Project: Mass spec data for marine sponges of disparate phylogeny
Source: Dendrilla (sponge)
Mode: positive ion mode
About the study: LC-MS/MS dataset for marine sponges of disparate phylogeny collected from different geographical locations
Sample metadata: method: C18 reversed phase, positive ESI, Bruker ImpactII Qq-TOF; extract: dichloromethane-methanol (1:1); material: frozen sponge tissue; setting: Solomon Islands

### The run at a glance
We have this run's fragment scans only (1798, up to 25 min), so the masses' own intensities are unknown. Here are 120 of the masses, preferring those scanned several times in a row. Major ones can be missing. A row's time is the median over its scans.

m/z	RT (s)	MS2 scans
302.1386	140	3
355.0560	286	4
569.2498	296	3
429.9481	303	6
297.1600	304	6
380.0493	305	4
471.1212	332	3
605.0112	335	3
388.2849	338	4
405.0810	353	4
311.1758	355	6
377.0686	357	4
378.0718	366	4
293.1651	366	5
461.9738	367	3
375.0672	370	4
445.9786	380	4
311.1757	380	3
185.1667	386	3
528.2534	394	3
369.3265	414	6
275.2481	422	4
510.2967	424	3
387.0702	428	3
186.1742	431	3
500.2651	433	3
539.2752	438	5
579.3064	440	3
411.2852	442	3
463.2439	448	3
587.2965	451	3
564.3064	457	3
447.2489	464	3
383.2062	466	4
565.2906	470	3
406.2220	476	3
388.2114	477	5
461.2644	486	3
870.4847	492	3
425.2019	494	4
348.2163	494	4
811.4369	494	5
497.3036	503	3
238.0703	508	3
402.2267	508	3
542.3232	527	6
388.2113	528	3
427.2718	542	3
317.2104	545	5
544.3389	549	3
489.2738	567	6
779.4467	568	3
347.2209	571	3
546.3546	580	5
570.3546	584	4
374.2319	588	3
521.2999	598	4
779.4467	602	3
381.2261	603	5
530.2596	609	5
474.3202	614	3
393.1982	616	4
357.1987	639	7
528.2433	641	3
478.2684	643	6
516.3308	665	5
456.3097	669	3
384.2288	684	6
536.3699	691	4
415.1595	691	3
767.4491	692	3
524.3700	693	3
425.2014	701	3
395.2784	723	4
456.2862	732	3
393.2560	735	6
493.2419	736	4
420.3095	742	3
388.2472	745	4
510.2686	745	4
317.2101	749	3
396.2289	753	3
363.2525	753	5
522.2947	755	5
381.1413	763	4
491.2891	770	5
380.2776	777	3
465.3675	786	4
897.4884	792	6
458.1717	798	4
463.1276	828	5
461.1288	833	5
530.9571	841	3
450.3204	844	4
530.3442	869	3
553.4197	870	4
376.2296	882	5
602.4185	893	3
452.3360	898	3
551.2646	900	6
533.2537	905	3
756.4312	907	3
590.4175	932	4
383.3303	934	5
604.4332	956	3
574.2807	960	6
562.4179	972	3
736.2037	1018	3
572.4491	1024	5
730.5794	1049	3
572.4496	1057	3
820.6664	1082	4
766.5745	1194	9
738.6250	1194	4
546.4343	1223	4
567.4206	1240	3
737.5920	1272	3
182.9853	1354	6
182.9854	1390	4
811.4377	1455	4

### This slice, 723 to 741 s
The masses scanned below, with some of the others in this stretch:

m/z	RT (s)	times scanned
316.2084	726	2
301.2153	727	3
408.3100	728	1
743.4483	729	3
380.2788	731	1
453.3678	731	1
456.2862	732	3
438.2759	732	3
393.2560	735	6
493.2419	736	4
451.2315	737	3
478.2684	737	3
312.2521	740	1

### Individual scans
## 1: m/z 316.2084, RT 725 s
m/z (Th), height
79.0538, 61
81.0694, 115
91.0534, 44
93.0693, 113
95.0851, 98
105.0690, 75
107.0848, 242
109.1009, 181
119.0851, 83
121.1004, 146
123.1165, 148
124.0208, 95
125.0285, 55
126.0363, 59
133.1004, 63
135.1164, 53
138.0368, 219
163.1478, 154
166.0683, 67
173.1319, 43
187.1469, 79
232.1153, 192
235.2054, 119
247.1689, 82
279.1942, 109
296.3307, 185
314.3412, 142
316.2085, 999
Candidate ion formulas, none certain: C20H30NS+, score 0.52. Assuming C20H30NS+: assigned ions: 232.1153 C14H18NS+, 187.1469 C14H19+, 173.1319 C13H17+, 166.0683 C9H12NS+, 163.1478 C12H19+, 138.0368 C7H8NS+, 135.1164 C10H15+, 133.1004 C10H13+, 126.0363 C6H8NS+, 124.0208 C6H6NS+, 123.1165 C9H15+, 121.1004 C9H13+, 119.0851 C9H11+, 109.1009 C8H13+, 107.0848 C8H11+, 105.0690 C8H9+, 95.0851 C7H11+, 93.0693 C7H9+, 91.0534 C7H7+, 81.0694 C6H9+, 79.0538 C6H7+. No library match.

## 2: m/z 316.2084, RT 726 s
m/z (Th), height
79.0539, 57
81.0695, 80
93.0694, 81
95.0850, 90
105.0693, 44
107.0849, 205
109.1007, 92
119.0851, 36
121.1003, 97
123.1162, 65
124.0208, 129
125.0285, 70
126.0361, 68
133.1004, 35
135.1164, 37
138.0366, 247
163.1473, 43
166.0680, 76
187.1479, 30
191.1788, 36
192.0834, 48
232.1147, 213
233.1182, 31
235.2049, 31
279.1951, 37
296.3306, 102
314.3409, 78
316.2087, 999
Ion formula probably C20H30NS+. (p = 0.51).
Peaks: 79.0539 C6H7+ | 81.0695 C6H9+ | 93.0694 C7H9+ | 95.0850 C7H11+ | 105.0693 C8H9+ | 107.0849 C8H11+ | 109.1007 C8H13+ | 119.0851 C9H11+ | 121.1003 C9H13+ | 123.1162 C9H15+ | 124.0208 C6H6NS+ | 125.0285 C6H7NS+• | 126.0361 C6H8NS+ | 133.1004 C10H13+ | 135.1164 C10H15+ | 138.0366 C7H8NS+ | 163.1473 C12H19+ | 166.0680 C9H12NS+ | 187.1479 C14H19+ | 191.1788 C14H23+ | 192.0834 C11H14NS+ | 232.1147 C14H18NS+ (loss of C6H12) | 316.2087 C20H30NS+ precursor

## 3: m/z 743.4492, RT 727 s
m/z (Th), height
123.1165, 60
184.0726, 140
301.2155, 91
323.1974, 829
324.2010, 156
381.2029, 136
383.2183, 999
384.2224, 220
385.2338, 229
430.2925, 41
Ion formula C44H64NaO8+; adduct and structure open. (p = 0.96).
Peaks: 123.1165 C9H15+ | 301.2155 C20H29O2+ | 323.1974 C20H28NaO2+ | 383.2183 C22H32NaO4+ | 385.2338 C22H34NaO4+

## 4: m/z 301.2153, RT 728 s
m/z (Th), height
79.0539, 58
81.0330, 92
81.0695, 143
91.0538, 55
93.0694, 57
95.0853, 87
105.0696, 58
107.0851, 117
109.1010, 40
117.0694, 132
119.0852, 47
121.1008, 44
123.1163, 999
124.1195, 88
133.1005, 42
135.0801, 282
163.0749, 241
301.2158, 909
Ion formula C20H29O2+; adduct and structure open. (p = 1.00).
Peaks: 79.0539 C6H7+ | 81.0330 C5H5O+ | 81.0695 C6H9+ | 91.0538 C7H7+ | 93.0694 C7H9+ | 95.0853 C7H11+ | 105.0696 C8H9+ | 107.0851 C8H11+ | 109.1010 C8H13+ | 117.0694 C9H9+ | 119.0852 C9H11+ | 121.1008 C9H13+ | 123.1163 C9H15+ | 133.1005 C10H13+ | 135.0801 C9H11O+ | 163.0749 C10H11O2+ | 301.2158 C20H29O2+ precursor

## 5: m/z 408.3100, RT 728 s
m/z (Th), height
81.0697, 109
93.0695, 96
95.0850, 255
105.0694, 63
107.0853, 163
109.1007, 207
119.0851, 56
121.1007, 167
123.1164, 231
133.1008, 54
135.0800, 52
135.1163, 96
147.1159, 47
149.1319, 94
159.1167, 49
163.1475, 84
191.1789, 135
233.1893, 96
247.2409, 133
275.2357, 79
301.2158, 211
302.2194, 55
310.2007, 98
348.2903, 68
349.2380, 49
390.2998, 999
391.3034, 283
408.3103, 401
Ion formula C24H42NO4+; adduct and structure open. (p = 1.00).
Peaks: 81.0697 C6H9+ | 93.0695 C7H9+ | 95.0850 C7H11+ | 105.0694 C8H9+ | 107.0853 C8H11+ | 109.1007 C8H13+ | 119.0851 C9H11+ | 121.1007 C9H13+ | 123.1164 C9H15+ | 133.1008 C10H13+ | 135.0800 C9H11O+ | 135.1163 C10H15+ | 147.1159 C11H15+ | 149.1319 C11H17+ | 159.1167 C12H15+ | 163.1475 C12H19+ | 191.1789 C14H23+ | 233.1893 C16H25O+ | 247.2409 C18H31+ | 275.2357 C19H31O+ | 310.2007 C17H28NO4+ (loss of C7H14) | 348.2903 C22H38NO2+ (loss of C2H4O2) | 349.2380 C21H33O4+ (loss of C3H9N) | 390.2998 C24H40NO3+ (loss of H2O) | 408.3103 C24H42NO4+ precursor

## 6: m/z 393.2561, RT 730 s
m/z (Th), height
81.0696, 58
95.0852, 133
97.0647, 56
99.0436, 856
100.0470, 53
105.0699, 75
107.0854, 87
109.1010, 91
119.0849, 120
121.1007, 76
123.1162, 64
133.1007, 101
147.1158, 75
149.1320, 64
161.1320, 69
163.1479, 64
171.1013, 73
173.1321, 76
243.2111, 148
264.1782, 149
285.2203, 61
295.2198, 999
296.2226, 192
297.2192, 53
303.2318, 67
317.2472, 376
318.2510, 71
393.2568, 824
Candidate ion formulas, none certain: C22H37N2O2S+, score 0.56. The first would be C22H36N2O2S as [M+H]+. Assuming C22H37N2O2S+: assigned product ions: 317.2472 C21H33O2+, 303.2318 C20H31O2+, 297.2192 C21H29O+, 295.2198 C17H31N2S+, 285.2203 C20H29O+, 264.1782 C16H26NS+, 243.2111 C18H27+, 173.1321 C13H17+, 163.1479 C12H19+, 161.1320 C12H17+, 149.1320 C11H17+, 147.1158 C11H15+, 133.1007 C10H13+, 123.1162 C9H15+, 121.1007 C9H13+, 119.0849 C9H11+, 109.1010 C8H13+, 107.0854 C8H11+, 105.0699 C8H9+, 99.0436 C5H7O2+, 97.0647 C6H9O+, 95.0852 C7H11+, 81.0696 C6H9+. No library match.

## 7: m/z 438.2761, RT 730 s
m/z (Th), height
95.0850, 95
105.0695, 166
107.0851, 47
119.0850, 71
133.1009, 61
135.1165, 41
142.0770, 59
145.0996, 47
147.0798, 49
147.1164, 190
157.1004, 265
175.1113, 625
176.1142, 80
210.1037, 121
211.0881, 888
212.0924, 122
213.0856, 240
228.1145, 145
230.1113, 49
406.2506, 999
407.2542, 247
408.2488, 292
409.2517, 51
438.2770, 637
C25H41ClNO3+; most likely C25H40ClNO3 as [M+H]+. No structure assigned. (p = 0.81). Class: Prenol lipids.
Peaks: 95.0850 C7H11+ | 105.0695 C8H9+ | 107.0851 C8H11+ | 119.0850 C9H11+ | 133.1009 C10H13+ | 135.1165 C10H15+ | 147.0798 C10H11O+ | 147.1164 C11H15+ | 157.1004 C12H13+ | 175.1113 C12H15O+ | 210.1037 C12H17ClN+ | 211.0881 C12H16ClO+ | 228.1145 C12H19ClNO+ | 406.2506 C24H37ClNO2+ (loss of CH4O) | 438.2770 C25H41ClNO3+ precursor

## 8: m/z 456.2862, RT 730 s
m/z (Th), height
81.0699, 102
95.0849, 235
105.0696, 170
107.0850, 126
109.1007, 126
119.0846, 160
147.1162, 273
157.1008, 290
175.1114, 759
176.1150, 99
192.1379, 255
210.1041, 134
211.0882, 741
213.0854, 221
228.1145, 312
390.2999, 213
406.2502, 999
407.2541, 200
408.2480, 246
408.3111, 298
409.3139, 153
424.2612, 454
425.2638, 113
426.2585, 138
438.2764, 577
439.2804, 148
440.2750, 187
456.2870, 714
Ion formula probably C25H43ClNO4+. (p = 0.54).
Peaks: 81.0699 C6H9+ | 95.0849 C7H11+ | 105.0696 C8H9+ | 107.0850 C8H11+ | 109.1007 C8H13+ | 119.0846 C9H11+ | 147.1162 C11H15+ | 157.1008 C12H13+ | 175.1114 C12H15O+ | 192.1379 C12H18NO+ | 210.1041 C12H17ClN+ | 211.0882 C12H16ClO+ | 228.1145 C12H19ClNO+ | 390.2999 C24H40NO3+ (loss of CH3ClO) | 406.2502 C24H37ClNO2+ | 408.3111 C24H42NO4+ (loss of CHCl) | 424.2612 C24H39ClNO3+ (loss of CH4O) | 438.2764 C25H41ClNO3+ (loss of H2O) | 456.2870 C25H43ClNO4+ precursor

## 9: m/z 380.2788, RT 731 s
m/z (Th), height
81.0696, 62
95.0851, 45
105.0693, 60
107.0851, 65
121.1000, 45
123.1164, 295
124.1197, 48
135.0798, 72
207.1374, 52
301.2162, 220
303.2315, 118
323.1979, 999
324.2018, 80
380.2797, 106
Ion formula probably C22H38NO4+. Much of the strong signal is not assigned to this ion.

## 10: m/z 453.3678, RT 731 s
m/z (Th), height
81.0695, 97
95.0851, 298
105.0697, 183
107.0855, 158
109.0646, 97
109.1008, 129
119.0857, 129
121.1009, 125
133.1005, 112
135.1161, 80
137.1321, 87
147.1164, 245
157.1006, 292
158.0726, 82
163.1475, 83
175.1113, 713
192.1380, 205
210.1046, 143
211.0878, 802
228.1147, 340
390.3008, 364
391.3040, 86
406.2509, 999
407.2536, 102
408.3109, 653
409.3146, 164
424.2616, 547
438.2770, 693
Precursor loses C2H7N to 408.3109. Small ions: 163.1475 C12H19+, 157.1006 C12H13+, 147.1164 C11H15+, 137.1321 C10H17+, 135.1161 C10H15+, 133.1005 C10H13+, 121.1009 C9H13+, 119.0857 C9H11+, 109.1008 C8H13+, 109.0646 C7H9O+, 107.0855 C8H11+, 105.0697 C8H9+, 95.0851 C7H11+, 81.0695 C6H9+. No confident formula. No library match.

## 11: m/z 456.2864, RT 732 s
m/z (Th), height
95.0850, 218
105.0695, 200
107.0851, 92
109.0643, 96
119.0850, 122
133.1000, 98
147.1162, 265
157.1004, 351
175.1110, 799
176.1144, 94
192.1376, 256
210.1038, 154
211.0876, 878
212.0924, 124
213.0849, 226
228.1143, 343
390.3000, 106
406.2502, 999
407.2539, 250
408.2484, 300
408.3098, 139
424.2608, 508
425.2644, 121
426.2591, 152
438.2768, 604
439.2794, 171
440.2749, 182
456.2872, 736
Ion formula probably C25H43ClNO4+. (p = 0.54).
Peaks: 95.0850 C7H11+ | 105.0695 C8H9+ | 107.0851 C8H11+ | 109.0643 C7H9O+ | 119.0850 C9H11+ | 133.1000 C10H13+ | 147.1162 C11H15+ | 157.1004 C12H13+ | 175.1110 C12H15O+ | 192.1376 C12H18NO+ | 210.1038 C12H17ClN+ | 211.0876 C12H16ClO+ | 228.1143 C12H19ClNO+ | 390.3000 C24H40NO3+ (loss of CH3ClO) | 406.2502 C24H37ClNO2+ | 408.3098 C24H42NO4+ (loss of CHCl) | 424.2608 C24H39ClNO3+ (loss of CH4O) | 438.2768 C25H41ClNO3+ (loss of H2O) | 456.2872 C25H43ClNO4+ precursor

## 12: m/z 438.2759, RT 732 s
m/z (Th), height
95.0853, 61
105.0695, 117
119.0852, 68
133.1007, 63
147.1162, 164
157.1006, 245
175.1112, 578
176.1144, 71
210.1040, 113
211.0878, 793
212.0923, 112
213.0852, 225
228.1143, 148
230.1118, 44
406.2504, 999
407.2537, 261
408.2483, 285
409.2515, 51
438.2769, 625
C25H41ClNO3+; most likely C25H40ClNO3 as [M+H]+. No structure assigned. (p = 0.81). Class: Prenol lipids.
Peaks: 95.0853 C7H11+ | 105.0695 C8H9+ | 119.0852 C9H11+ | 133.1007 C10H13+ | 147.1162 C11H15+ | 157.1006 C12H13+ | 175.1112 C12H15O+ | 210.1040 C12H17ClN+ | 211.0878 C12H16ClO+ | 228.1143 C12H19ClNO+ | 406.2504 C24H37ClNO2+ (loss of CH4O) | 438.2769 C25H41ClNO3+ precursor

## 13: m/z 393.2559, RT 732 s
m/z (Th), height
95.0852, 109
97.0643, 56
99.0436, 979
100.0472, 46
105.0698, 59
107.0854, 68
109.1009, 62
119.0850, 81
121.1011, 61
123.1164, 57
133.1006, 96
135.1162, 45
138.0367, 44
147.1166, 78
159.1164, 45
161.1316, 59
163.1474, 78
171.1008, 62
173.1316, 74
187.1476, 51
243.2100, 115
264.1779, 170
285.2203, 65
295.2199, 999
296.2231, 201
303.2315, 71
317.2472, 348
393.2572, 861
Candidate ion formulas, none certain: C22H37N2O2S+, score 0.51. The first would be C22H36N2O2S as [M+H]+. Assuming C22H37N2O2S+: peaks explained: 317.2472 C21H33O2+, 303.2315 C20H31O2+, 295.2199 C17H31N2S+, 285.2203 C20H29O+, 264.1779 C16H26NS+, 243.2100 C18H27+, 187.1476 C14H19+, 173.1316 C13H17+, 163.1474 C12H19+, 161.1316 C12H17+, 159.1164 C12H15+, 147.1166 C11H15+, 138.0367 C7H8NS+, 135.1162 C10H15+, 133.1006 C10H13+, 123.1164 C9H15+, 121.1011 C9H13+, 119.0850 C9H11+, 109.1009 C8H13+, 107.0854 C8H11+, 105.0698 C8H9+, 99.0436 C5H7O2+, 97.0643 C6H9O+, 95.0852 C7H11+. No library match.

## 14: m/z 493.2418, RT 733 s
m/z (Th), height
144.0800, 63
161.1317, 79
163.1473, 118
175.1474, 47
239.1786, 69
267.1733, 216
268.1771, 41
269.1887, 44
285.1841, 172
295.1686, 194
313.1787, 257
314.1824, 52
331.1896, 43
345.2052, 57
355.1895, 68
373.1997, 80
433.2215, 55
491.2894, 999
C26H37O9+; most likely C26H36O9 as [M+H]+. No structure assigned.

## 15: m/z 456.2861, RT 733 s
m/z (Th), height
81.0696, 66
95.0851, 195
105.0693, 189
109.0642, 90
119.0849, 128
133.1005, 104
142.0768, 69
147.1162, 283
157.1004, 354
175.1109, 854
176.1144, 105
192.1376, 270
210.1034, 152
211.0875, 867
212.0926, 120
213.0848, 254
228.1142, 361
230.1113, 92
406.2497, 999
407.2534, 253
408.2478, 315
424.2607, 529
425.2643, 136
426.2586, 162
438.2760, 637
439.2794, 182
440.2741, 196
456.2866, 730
Ion formula probably C25H43ClNO4+. (p = 0.54).
Peaks: 81.0696 C6H9+ | 95.0851 C7H11+ | 105.0693 C8H9+ | 109.0642 C7H9O+ | 119.0849 C9H11+ | 133.1005 C10H13+ | 147.1162 C11H15+ | 157.1004 C12H13+ | 175.1109 C12H15O+ | 192.1376 C12H18NO+ | 210.1034 C12H17ClN+ | 211.0875 C12H16ClO+ | 228.1142 C12H19ClNO+ | 406.2497 C24H37ClNO2+ | 424.2607 C24H39ClNO3+ (loss of CH4O) | 438.2760 C25H41ClNO3+ (loss of H2O) | 456.2866 C25H43ClNO4+ precursor

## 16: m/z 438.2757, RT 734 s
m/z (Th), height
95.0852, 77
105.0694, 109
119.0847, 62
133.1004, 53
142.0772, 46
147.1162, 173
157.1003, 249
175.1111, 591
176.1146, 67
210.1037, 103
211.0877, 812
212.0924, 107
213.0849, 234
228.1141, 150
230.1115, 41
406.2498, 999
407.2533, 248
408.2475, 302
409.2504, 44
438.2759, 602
C25H41ClNO3+; most likely C25H40ClNO3 as [M+H]+. No structure assigned. (p = 0.81). Class: Prenol lipids.
Peaks: 95.0852 C7H11+ | 105.0694 C8H9+ | 119.0847 C9H11+ | 133.1004 C10H13+ | 147.1162 C11H15+ | 157.1003 C12H13+ | 175.1111 C12H15O+ | 210.1037 C12H17ClN+ | 211.0877 C12H16ClO+ | 228.1141 C12H19ClNO+ | 406.2498 C24H37ClNO2+ (loss of CH4O) | 438.2759 C25H41ClNO3+ precursor

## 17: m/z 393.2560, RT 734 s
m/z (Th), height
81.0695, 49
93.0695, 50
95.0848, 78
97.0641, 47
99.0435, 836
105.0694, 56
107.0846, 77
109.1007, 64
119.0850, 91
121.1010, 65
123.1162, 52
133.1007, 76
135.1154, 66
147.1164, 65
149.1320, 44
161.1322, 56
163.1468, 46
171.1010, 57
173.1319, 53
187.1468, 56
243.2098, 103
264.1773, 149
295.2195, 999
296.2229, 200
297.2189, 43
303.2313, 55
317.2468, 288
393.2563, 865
Candidate ion formulas, none certain: C22H37N2O2S+, score 0.55. The first would be C22H36N2O2S as [M+H]+. Assuming C22H37N2O2S+: fragments: 317.2468 C21H33O2+, 303.2313 C20H31O2+, 297.2189 C21H29O+, 295.2195 C17H31N2S+, 264.1773 C16H26NS+, 243.2098 C18H27+, 187.1468 C14H19+, 173.1319 C13H17+, 163.1468 C12H19+, 161.1322 C12H17+, 149.1320 C11H17+, 147.1164 C11H15+, 135.1154 C10H15+, 133.1007 C10H13+, 123.1162 C9H15+, 121.1010 C9H13+, 119.0850 C9H11+, 109.1007 C8H13+, 107.0846 C8H11+, 105.0694 C8H9+, 99.0435 C5H7O2+, 97.0641 C6H9O+, 95.0848 C7H11+, 93.0695 C7H9+, 81.0695 C6H9+. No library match.

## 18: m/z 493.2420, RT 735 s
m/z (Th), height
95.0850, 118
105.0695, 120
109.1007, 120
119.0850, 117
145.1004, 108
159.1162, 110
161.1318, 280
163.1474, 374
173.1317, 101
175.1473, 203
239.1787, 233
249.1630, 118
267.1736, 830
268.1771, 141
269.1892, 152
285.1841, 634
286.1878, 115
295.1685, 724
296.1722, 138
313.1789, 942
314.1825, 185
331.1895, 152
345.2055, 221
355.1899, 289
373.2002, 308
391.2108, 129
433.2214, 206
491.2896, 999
C26H37O9+; most likely C26H36O9 as [M+H]+. No structure assigned. (p = 0.99).
Peaks: 95.0850 C7H11+ | 105.0695 C8H9+ | 109.1007 C8H13+ | 119.0850 C9H11+ | 145.1004 C11H13+ | 159.1162 C12H15+ | 161.1318 C12H17+ | 163.1474 C12H19+ | 173.1317 C13H17+ | 175.1473 C13H19+ | 239.1787 C18H23+ | 249.1630 C19H21+ | 267.1736 C19H23O+ | 269.1892 C19H25O+ | 285.1841 C19H25O2+ | 295.1685 C20H23O2+ | 313.1789 C20H25O3+ | 331.1895 C20H27O4+ | 345.2055 C21H29O4+ | 355.1899 C22H27O4+ | 373.2002 C22H29O5+ | 391.2108 C22H31O6+ | 433.2214 C24H33O7+ (loss of C2H4O2)

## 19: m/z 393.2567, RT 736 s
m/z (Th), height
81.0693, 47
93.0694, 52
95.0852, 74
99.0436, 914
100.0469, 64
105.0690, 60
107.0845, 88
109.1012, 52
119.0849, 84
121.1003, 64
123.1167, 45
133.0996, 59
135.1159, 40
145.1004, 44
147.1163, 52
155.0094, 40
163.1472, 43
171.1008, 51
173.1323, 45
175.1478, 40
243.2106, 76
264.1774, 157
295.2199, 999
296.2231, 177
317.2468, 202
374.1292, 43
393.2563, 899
Candidate ion formulas, none certain: C22H37N2O2S+, score 0.50. The first would be C22H36N2O2S as [M+H]+. Assuming C22H37N2O2S+: assigned ions: 317.2468 C21H33O2+, 295.2199 C17H31N2S+, 264.1774 C16H26NS+, 243.2106 C18H27+, 175.1478 C13H19+, 173.1323 C13H17+, 163.1472 C12H19+, 147.1163 C11H15+, 145.1004 C11H13+, 135.1159 C10H15+, 123.1167 C9H15+, 121.1003 C9H13+, 119.0849 C9H11+, 109.1012 C8H13+, 107.0845 C8H11+, 105.0690 C8H9+, 99.0436 C5H7O2+, 95.0852 C7H11+, 93.0694 C7H9+, 81.0693 C6H9+. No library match.

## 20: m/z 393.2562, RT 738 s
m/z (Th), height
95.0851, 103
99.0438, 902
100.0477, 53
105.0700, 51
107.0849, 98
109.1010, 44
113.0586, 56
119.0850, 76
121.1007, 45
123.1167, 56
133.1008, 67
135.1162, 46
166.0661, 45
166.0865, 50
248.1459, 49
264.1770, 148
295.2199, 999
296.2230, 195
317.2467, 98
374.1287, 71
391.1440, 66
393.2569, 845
Candidate ion formulas, none certain: C22H37N2O2S+, score 0.52. The first would be C22H36N2O2S as [M+H]+. Assuming C22H37N2O2S+: fragments: 317.2467 C21H33O2+, 295.2199 C17H31N2S+, 264.1770 C16H26NS+, 248.1459 C15H22NS+, 166.0865 C9H12NO2+, 135.1162 C10H15+, 133.1008 C10H13+, 123.1167 C9H15+, 121.1007 C9H13+, 119.0850 C9H11+, 113.0586 C6H9O2+, 109.1010 C8H13+, 107.0849 C8H11+, 105.0700 C8H9+, 99.0438 C5H7O2+, 95.0851 C7H11+. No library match.

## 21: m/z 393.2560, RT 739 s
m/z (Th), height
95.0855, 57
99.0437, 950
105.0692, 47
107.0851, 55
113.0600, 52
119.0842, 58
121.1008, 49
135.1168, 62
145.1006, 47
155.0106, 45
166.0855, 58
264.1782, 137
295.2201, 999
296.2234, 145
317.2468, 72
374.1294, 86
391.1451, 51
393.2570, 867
Candidate ion formulas, none certain: C22H37N2O2S+, score 0.78. The first would be C22H36N2O2S as [M+H]+. Assuming C22H37N2O2S+: fragments: 317.2468 C21H33O2+, 295.2201 C17H31N2S+, 264.1782 C16H26NS+, 166.0855 C9H12NO2+, 145.1006 C11H13+, 135.1168 C10H15+, 121.1008 C9H13+, 119.0842 C9H11+, 113.0600 C6H9O2+, 107.0851 C8H11+, 105.0692 C8H9+, 99.0437 C5H7O2+, 95.0855 C7H11+. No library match.

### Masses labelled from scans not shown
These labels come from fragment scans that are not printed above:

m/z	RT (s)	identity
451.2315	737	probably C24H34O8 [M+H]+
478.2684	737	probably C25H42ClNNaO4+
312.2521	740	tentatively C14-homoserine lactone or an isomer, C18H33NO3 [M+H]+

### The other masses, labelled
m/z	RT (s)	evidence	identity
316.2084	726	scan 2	tentatively C20H30NS+
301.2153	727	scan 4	C20H29O2+
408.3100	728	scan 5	C24H42NO4+
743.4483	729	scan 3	C44H64NaO8+
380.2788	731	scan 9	tentatively C22H38NO4+ (the spectrum may be mixed)
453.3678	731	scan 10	unknown
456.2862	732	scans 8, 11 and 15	tentatively C25H43ClNO4+
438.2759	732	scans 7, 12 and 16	probably C25H40ClNO3 [M+H]+
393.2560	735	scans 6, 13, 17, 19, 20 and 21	unknown
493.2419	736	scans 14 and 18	probably C26H36O9 [M+H]+